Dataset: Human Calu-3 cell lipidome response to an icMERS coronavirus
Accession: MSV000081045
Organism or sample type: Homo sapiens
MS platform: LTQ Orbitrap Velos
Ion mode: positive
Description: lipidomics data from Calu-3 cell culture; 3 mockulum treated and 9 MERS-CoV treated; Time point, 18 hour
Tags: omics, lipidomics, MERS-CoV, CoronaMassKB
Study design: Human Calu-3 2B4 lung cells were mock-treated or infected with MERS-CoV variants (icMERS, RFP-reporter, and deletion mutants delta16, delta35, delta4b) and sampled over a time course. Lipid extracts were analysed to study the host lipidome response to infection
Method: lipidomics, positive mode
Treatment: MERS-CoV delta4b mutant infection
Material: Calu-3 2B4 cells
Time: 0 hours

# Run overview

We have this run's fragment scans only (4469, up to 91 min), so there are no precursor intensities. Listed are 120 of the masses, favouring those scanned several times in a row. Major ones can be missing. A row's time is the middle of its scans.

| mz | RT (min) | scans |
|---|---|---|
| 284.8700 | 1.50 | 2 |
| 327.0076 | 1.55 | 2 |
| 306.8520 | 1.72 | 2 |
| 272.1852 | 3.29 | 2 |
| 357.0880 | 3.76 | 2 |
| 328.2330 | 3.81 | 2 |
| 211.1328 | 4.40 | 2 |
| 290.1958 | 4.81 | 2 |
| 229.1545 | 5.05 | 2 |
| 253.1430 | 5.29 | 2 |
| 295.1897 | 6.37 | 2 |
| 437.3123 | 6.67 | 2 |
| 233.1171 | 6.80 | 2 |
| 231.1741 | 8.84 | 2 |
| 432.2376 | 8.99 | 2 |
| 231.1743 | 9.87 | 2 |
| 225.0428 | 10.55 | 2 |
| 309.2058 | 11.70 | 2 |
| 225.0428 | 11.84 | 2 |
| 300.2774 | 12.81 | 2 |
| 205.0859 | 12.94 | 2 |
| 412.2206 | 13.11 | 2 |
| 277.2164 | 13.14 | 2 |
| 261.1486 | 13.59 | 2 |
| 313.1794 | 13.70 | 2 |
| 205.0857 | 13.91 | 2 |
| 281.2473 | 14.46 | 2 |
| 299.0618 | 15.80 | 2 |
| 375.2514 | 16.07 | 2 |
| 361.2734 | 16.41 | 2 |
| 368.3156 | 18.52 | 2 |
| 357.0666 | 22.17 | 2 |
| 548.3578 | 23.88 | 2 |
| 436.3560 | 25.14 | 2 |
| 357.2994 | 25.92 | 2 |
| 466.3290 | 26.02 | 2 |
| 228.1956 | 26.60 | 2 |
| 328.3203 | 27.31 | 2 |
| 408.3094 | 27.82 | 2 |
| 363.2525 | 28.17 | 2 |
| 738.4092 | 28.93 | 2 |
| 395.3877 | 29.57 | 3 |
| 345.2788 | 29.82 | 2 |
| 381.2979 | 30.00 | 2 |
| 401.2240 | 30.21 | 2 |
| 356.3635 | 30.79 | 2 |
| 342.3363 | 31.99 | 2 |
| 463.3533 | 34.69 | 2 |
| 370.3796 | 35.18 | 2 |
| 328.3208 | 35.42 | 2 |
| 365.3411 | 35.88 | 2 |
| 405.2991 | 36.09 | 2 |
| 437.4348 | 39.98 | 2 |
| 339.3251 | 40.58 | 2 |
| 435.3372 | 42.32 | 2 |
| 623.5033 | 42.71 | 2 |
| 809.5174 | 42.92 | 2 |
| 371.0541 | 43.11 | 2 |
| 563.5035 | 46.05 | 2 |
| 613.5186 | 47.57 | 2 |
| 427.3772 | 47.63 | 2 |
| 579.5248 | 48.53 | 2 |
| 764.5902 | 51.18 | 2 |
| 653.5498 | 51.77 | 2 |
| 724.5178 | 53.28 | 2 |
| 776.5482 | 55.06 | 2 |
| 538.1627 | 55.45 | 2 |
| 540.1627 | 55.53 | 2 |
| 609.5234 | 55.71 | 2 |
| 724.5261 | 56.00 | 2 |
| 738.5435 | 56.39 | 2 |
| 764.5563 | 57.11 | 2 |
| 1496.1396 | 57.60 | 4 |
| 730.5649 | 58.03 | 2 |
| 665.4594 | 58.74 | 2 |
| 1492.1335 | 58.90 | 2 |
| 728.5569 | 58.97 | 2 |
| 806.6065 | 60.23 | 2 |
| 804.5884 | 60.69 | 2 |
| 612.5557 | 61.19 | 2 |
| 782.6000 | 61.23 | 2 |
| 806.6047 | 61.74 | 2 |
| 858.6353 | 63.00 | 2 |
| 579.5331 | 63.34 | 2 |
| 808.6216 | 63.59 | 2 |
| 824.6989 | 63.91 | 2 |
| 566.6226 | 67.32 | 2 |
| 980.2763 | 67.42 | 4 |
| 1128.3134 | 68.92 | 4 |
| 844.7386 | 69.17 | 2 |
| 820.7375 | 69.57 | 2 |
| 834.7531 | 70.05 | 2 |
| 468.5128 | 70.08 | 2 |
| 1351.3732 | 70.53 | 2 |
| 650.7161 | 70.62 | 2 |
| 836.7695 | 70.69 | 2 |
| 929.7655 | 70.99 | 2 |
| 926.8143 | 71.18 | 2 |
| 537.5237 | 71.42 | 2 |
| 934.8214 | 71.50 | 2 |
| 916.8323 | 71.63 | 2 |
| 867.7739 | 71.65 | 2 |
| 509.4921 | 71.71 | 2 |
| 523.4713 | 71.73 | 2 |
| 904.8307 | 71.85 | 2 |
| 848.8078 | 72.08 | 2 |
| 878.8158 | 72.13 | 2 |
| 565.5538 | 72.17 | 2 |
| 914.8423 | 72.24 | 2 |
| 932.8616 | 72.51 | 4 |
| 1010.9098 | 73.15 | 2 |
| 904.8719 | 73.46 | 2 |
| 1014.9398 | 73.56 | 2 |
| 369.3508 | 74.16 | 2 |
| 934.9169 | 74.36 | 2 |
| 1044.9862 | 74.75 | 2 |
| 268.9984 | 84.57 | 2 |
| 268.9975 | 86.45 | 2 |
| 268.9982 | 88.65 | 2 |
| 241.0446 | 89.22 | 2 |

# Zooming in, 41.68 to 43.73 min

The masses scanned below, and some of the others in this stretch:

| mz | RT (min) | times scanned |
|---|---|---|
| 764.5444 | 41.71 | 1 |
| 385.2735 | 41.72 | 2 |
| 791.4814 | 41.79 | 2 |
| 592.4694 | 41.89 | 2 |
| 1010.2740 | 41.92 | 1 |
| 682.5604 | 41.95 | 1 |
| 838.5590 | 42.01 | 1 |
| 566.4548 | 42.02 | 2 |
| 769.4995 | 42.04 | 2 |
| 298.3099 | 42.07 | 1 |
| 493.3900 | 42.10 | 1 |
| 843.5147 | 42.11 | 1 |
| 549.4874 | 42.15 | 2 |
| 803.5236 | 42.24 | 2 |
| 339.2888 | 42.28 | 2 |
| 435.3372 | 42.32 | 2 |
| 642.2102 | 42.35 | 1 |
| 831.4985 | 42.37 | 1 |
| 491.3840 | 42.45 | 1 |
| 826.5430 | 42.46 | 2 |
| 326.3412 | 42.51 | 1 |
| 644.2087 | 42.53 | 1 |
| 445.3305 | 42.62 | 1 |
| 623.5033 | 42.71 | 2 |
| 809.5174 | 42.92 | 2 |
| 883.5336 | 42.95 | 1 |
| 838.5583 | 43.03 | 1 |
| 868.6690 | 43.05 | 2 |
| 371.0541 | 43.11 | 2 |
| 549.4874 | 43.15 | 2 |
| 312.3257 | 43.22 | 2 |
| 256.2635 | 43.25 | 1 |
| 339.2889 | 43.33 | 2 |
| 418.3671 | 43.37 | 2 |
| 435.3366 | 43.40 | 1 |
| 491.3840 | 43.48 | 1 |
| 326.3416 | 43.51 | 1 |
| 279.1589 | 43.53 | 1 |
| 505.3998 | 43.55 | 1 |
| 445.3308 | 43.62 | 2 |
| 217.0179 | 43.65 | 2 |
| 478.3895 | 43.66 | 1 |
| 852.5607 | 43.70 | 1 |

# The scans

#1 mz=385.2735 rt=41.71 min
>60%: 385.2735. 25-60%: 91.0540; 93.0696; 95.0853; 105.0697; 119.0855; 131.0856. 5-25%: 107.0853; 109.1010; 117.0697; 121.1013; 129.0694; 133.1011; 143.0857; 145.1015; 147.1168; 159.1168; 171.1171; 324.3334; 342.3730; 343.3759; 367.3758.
The ion is C25H37O3+. (p = 1.00).
Peak assignments:
  m/z 385.2735 C25H37O3+ precursor
  m/z 171.1171 C13H15+
  m/z 159.1168 C12H15+
  m/z 147.1168 C11H15+
  m/z 145.1015 C11H13+
  m/z 143.0857 C11H11+
  m/z 133.1011 C10H13+
  m/z 131.0856 C10H11+
  m/z 129.0694 C10H9+
  m/z 121.1013 C9H13+
  m/z 119.0855 C9H11+
  m/z 117.0697 C9H9+
  m/z 109.1010 C8H13+
  m/z 107.0853 C8H11+
  m/z 105.0697 C8H9+
  m/z 95.0853 C7H11+
  m/z 93.0696 C7H9+
  m/z 91.0540 C7H7+

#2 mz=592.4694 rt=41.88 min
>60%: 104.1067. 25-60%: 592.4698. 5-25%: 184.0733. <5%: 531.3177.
Lipid LPC O-24:1 (C32H66NO6P, [M+H]+); chains and positions are not fixed. (p = 0.93).
Peak assignments:
  m/z 592.4698 C32H67NO6P+ precursor
  m/z 184.0733 C5H15NO4P+
  m/z 104.1067 C5H14NO+

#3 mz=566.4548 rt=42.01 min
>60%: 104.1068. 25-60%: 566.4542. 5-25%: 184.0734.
The ion is C30H65NO6P+. (p = 1.00).
Peak assignments:
  m/z 566.4542 C30H65NO6P+ precursor
  m/z 184.0734 C5H15NO4P+
  m/z 104.1068 C5H14NO+

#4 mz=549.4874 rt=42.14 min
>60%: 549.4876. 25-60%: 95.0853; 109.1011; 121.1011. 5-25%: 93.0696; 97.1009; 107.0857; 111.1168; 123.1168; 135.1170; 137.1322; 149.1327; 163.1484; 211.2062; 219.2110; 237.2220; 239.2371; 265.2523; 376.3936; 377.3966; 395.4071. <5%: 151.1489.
Ion C35H65O4+, likely [M+H-H2O]+ of C35H66O5; structure open. (p = 0.91). Class: Glycerolipids.
Peak assignments:
  m/z 549.4876 C35H65O4+ precursor
  m/z 265.2523 C18H33O+
  m/z 239.2371 C16H31O+
  m/z 237.2220 C16H29O+
  m/z 219.2110 C16H27+
  m/z 211.2062 C14H27O+
  m/z 163.1484 C12H19+
  m/z 151.1489 C11H19+
  m/z 149.1327 C11H17+
  m/z 137.1322 C10H17+
  m/z 135.1170 C10H15+
  m/z 123.1168 C9H15+
  m/z 121.1011 C9H13+
  m/z 111.1168 C8H15+
  m/z 109.1011 C8H13+
  m/z 107.0857 C8H11+
  m/z 97.1009 C7H13+
  m/z 95.0853 C7H11+
  m/z 93.0696 C7H9+

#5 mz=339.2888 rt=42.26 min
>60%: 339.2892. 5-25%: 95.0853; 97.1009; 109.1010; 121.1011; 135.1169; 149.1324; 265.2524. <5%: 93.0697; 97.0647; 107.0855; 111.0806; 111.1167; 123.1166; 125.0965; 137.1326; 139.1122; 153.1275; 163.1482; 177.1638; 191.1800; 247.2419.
The ion is C21H39O3+. (p = 1.00).
Peak assignments:
  m/z 339.2892 C21H39O3+ precursor
  m/z 265.2524 C18H33O+ (loss of C3H6O2)
  m/z 247.2419 C18H31+ (loss of C3H8O3)
  m/z 191.1800 C14H23+ (loss of C7H16O3)
  m/z 177.1638 C13H21+ (loss of C8H18O3)
  m/z 163.1482 C12H19+ (loss of C9H20O3)
  m/z 153.1275 C10H17O+ (loss of C11H22O2)
  m/z 149.1324 C11H17+ (loss of C10H22O3)
  m/z 139.1122 C9H15O+
  m/z 137.1326 C10H17+
  m/z 135.1169 C10H15+
  m/z 125.0965 C8H13O+
  m/z 123.1166 C9H15+
  m/z 121.1011 C9H13+
  m/z 111.1167 C8H15+
  m/z 111.0806 C7H11O+
  m/z 109.1010 C8H13+
  m/z 107.0855 C8H11+
  m/z 97.1009 C7H13+
  m/z 97.0647 C6H9O+
  m/z 95.0853 C7H11+
  m/z 93.0697 C7H9+

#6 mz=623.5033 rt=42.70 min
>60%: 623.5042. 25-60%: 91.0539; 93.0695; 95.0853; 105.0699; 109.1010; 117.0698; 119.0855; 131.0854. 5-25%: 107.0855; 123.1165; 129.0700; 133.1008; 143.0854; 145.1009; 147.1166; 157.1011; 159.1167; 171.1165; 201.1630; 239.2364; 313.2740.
Ion C41H67O4+, likely [M+H-H2O]+ of C41H68O5; structure open. (p = 0.96).
Peak assignments:
  m/z 623.5042 C41H67O4+ precursor
  m/z 313.2740 C19H37O3+
  m/z 239.2364 C16H31O+
  m/z 201.1630 C15H21+
  m/z 171.1165 C13H15+
  m/z 159.1167 C12H15+
  m/z 157.1011 C12H13+
  m/z 147.1166 C11H15+
  m/z 145.1009 C11H13+
  m/z 143.0854 C11H11+
  m/z 133.1008 C10H13+
  m/z 131.0854 C10H11+
  m/z 129.0700 C10H9+
  m/z 123.1165 C9H15+
  m/z 119.0855 C9H11+
  m/z 117.0698 C9H9+
  m/z 109.1010 C8H13+
  m/z 107.0855 C8H11+
  m/z 105.0699 C8H9+
  m/z 95.0853 C7H11+
  m/z 93.0695 C7H9+
  m/z 91.0539 C7H7+

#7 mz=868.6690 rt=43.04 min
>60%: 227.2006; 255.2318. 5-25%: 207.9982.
Ion C46H94NO13+, likely [M+NH4]+ of C46H90O13; structure open. (p = 0.93).
Chance of each structure for C46H90O13 [M+NH4]+:
  CCCCCCCCCCCCCC(=O)OCCOCCOCCOCCOCCOCCOCCOCCOCCOCCOC(=O)CCCCCCCCCCC (in silico): 22%
  other: 78%
Peak assignments:
  m/z 255.2318 C16H31O2+
  m/z 227.2006 C14H27O2+

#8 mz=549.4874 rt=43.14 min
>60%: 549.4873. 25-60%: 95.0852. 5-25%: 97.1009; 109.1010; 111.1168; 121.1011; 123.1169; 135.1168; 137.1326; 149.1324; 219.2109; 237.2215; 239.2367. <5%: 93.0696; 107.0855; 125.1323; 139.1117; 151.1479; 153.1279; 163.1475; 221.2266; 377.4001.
Ion C35H65O4+, likely [M+H-H2O]+ of C35H66O5; structure open. (p = 0.92). Class: Glycerolipids.
Peak assignments:
  m/z 549.4873 C35H65O4+ precursor
  m/z 239.2367 C16H31O+
  m/z 237.2215 C16H29O+
  m/z 221.2266 C16H29+
  m/z 219.2109 C16H27+
  m/z 163.1475 C12H19+
  m/z 153.1279 C10H17O+
  m/z 151.1479 C11H19+
  m/z 149.1324 C11H17+
  m/z 139.1117 C9H15O+
  m/z 137.1326 C10H17+
  m/z 135.1168 C10H15+
  m/z 125.1323 C9H17+
  m/z 123.1169 C9H15+
  m/z 121.1011 C9H13+
  m/z 111.1168 C8H15+
  m/z 109.1010 C8H13+
  m/z 107.0855 C8H11+
  m/z 97.1009 C7H13+
  m/z 95.0852 C7H11+
  m/z 93.0696 C7H9+

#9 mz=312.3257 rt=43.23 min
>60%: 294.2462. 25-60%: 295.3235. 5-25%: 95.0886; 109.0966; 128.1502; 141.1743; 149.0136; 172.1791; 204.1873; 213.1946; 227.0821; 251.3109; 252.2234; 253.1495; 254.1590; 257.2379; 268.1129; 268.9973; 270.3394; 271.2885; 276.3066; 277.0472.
Tentative composition C20H42NO+. Much of the strong signal is not assigned to this ion.

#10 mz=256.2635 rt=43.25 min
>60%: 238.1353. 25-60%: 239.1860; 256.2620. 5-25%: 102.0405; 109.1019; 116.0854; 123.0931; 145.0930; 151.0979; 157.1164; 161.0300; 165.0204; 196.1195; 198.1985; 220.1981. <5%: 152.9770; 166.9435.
Tentative composition C16H34NO+. This scan alone may not settle the call. Much of the strong signal is not assigned to this ion.

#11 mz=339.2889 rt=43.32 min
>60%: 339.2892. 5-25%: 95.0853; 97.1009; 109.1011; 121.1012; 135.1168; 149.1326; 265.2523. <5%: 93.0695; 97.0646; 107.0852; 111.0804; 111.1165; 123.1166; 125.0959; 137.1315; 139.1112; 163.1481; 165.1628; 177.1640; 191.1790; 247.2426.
The ion is C21H39O3+. (p = 1.00).
Peak assignments:
  m/z 339.2892 C21H39O3+ precursor
  m/z 265.2523 C18H33O+ (loss of C3H6O2)
  m/z 247.2426 C18H31+ (loss of C3H8O3)
  m/z 191.1790 C14H23+ (loss of C7H16O3)
  m/z 177.1640 C13H21+ (loss of C8H18O3)
  m/z 165.1628 C12H21+ (loss of C9H18O3)
  m/z 163.1481 C12H19+ (loss of C9H20O3)
  m/z 149.1326 C11H17+ (loss of C10H22O3)
  m/z 139.1112 C9H15O+
  m/z 137.1315 C10H17+
  m/z 135.1168 C10H15+
  m/z 125.0959 C8H13O+
  m/z 123.1166 C9H15+
  m/z 121.1012 C9H13+
  m/z 111.1165 C8H15+
  m/z 111.0804 C7H11O+
  m/z 109.1011 C8H13+
  m/z 107.0852 C8H11+
  m/z 97.1009 C7H13+
  m/z 97.0646 C6H9O+
  m/z 95.0853 C7H11+
  m/z 93.0695 C7H9+

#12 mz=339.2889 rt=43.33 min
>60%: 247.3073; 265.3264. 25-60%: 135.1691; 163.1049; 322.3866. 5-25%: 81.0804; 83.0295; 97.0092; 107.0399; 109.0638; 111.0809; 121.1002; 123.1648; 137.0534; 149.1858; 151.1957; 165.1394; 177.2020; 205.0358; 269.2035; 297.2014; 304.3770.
The ion is C21H39O3+. This scan alone may not settle the call. Much of the strong signal is not assigned to this ion.

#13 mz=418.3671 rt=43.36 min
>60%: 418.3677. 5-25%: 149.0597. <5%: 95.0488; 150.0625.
The ion is C27H48NO2+. (p = 0.99). Class: Benzene and substituted derivatives.
Peak assignments:
  m/z 418.3677 C27H48NO2+ precursor
  m/z 149.0597 C9H9O2+
  m/z 95.0488 C6H7O+

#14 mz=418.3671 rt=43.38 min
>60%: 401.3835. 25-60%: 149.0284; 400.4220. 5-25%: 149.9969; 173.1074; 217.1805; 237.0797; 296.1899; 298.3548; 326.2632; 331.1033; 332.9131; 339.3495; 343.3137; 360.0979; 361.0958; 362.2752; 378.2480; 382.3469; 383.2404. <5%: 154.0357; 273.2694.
Tentative composition C27H48NO2+.

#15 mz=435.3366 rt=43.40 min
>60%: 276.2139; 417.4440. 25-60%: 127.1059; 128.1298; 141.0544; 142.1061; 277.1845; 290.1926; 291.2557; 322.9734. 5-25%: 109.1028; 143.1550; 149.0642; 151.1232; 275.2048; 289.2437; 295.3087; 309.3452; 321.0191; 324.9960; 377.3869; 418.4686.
Low-mass fragments fit 151.1232 C9H15N2+, 141.0544 C7H9O3+.

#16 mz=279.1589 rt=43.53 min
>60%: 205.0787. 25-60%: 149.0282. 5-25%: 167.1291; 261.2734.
The ion is C16H23O4+. This scan alone may not settle the call. Much of the strong signal is not assigned to this ion.

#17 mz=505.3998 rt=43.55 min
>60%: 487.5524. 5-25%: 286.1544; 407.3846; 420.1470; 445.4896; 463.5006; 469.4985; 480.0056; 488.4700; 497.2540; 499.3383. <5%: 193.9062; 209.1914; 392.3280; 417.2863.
Tentative composition C30H53N2O4+. This scan alone may not settle the call. Much of the strong signal is not assigned to this ion.

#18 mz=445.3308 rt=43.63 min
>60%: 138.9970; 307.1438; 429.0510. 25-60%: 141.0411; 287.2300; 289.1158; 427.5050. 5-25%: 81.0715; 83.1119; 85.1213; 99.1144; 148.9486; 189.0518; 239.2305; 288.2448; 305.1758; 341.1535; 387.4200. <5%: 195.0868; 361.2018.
Tentative composition C28H45O4+. This scan alone may not settle the call. Much of the strong signal is not assigned to this ion.

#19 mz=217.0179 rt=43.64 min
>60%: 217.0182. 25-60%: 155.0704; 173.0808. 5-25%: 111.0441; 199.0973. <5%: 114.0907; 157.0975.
Low-mass fragments fit 111.0441 C6H7O2+.

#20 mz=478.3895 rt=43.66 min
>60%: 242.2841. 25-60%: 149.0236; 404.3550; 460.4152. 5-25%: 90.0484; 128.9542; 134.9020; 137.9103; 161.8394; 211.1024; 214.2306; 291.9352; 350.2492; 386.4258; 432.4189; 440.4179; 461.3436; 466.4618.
Tentative composition C29H52NO4+. This scan alone may not settle the call.

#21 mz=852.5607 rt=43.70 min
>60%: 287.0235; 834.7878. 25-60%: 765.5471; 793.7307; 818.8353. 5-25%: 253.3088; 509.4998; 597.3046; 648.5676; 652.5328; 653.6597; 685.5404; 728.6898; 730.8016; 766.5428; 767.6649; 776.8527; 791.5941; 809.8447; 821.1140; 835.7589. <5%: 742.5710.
Tentative composition C43H83NO13P+. This ion alone may not settle the call. Much of the strong signal is not assigned to this ion.

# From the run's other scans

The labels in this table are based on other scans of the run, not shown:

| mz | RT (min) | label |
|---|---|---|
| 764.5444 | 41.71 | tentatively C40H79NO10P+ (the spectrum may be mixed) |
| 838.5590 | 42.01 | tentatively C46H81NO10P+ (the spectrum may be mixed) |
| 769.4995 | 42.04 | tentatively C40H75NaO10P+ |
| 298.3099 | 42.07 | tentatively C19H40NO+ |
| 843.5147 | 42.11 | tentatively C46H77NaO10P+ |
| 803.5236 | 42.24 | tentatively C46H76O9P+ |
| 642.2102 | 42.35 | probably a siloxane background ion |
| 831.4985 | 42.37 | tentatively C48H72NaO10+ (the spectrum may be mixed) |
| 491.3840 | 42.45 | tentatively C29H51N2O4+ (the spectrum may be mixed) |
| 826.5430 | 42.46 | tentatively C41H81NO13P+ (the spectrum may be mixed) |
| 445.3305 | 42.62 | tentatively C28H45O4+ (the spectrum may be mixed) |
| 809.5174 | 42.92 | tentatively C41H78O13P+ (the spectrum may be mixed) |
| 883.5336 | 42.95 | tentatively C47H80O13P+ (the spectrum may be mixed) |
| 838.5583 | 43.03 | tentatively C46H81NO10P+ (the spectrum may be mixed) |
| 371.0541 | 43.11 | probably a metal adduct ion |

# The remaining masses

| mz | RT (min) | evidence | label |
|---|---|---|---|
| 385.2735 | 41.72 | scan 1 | C25H37O3+ |
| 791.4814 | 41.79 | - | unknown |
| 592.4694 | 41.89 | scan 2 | LPC O-24:1, C32H66NO6P [M+H]+ |
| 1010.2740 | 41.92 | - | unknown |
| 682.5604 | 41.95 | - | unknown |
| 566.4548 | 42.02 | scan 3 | C30H65NO6P+ |
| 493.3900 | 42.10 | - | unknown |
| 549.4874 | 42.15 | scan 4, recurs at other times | probably C35H66O5 [M+H-H2O]+ (perhaps background, or a peak's tail) |
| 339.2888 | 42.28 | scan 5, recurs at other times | C21H39O3+ (perhaps background, or a peak's tail) |
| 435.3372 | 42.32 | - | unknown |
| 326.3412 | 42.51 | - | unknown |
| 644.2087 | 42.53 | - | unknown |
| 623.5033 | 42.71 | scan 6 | probably C41H68O5 [M+H-H2O]+ |
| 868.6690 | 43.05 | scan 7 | probably C46H90O13 [M+NH4]+ |
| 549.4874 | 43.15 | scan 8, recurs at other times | probably C35H66O5 [M+H-H2O]+ (perhaps background, or a peak's tail) |
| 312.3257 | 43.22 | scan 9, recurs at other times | tentatively C20H42NO+ (the spectrum may be mixed) (perhaps background, or a peak's tail) |
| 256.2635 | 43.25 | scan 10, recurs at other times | tentatively C16H34NO+ (the spectrum may be mixed) (perhaps background, or a peak's tail) |
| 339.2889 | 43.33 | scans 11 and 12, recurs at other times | C21H39O3+ (perhaps background, or a peak's tail) |
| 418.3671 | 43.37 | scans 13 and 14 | C27H48NO2+ |
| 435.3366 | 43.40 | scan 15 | unknown |
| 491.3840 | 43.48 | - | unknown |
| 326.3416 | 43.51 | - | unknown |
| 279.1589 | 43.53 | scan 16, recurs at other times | probably C16H23O4+ (the spectrum may be mixed) (perhaps background, or a peak's tail) |
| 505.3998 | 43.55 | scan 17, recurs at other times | tentatively C30H53N2O4+ (the spectrum may be mixed) (perhaps background, or a peak's tail) |
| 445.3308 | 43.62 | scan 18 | tentatively C28H45O4+ (the spectrum may be mixed) |
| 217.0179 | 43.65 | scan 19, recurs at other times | unknown (perhaps background, or a peak's tail) |
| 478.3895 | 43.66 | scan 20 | tentatively C29H52NO4+ |
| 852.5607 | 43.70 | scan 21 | tentatively C43H83NO13P+ (the spectrum may be mixed) |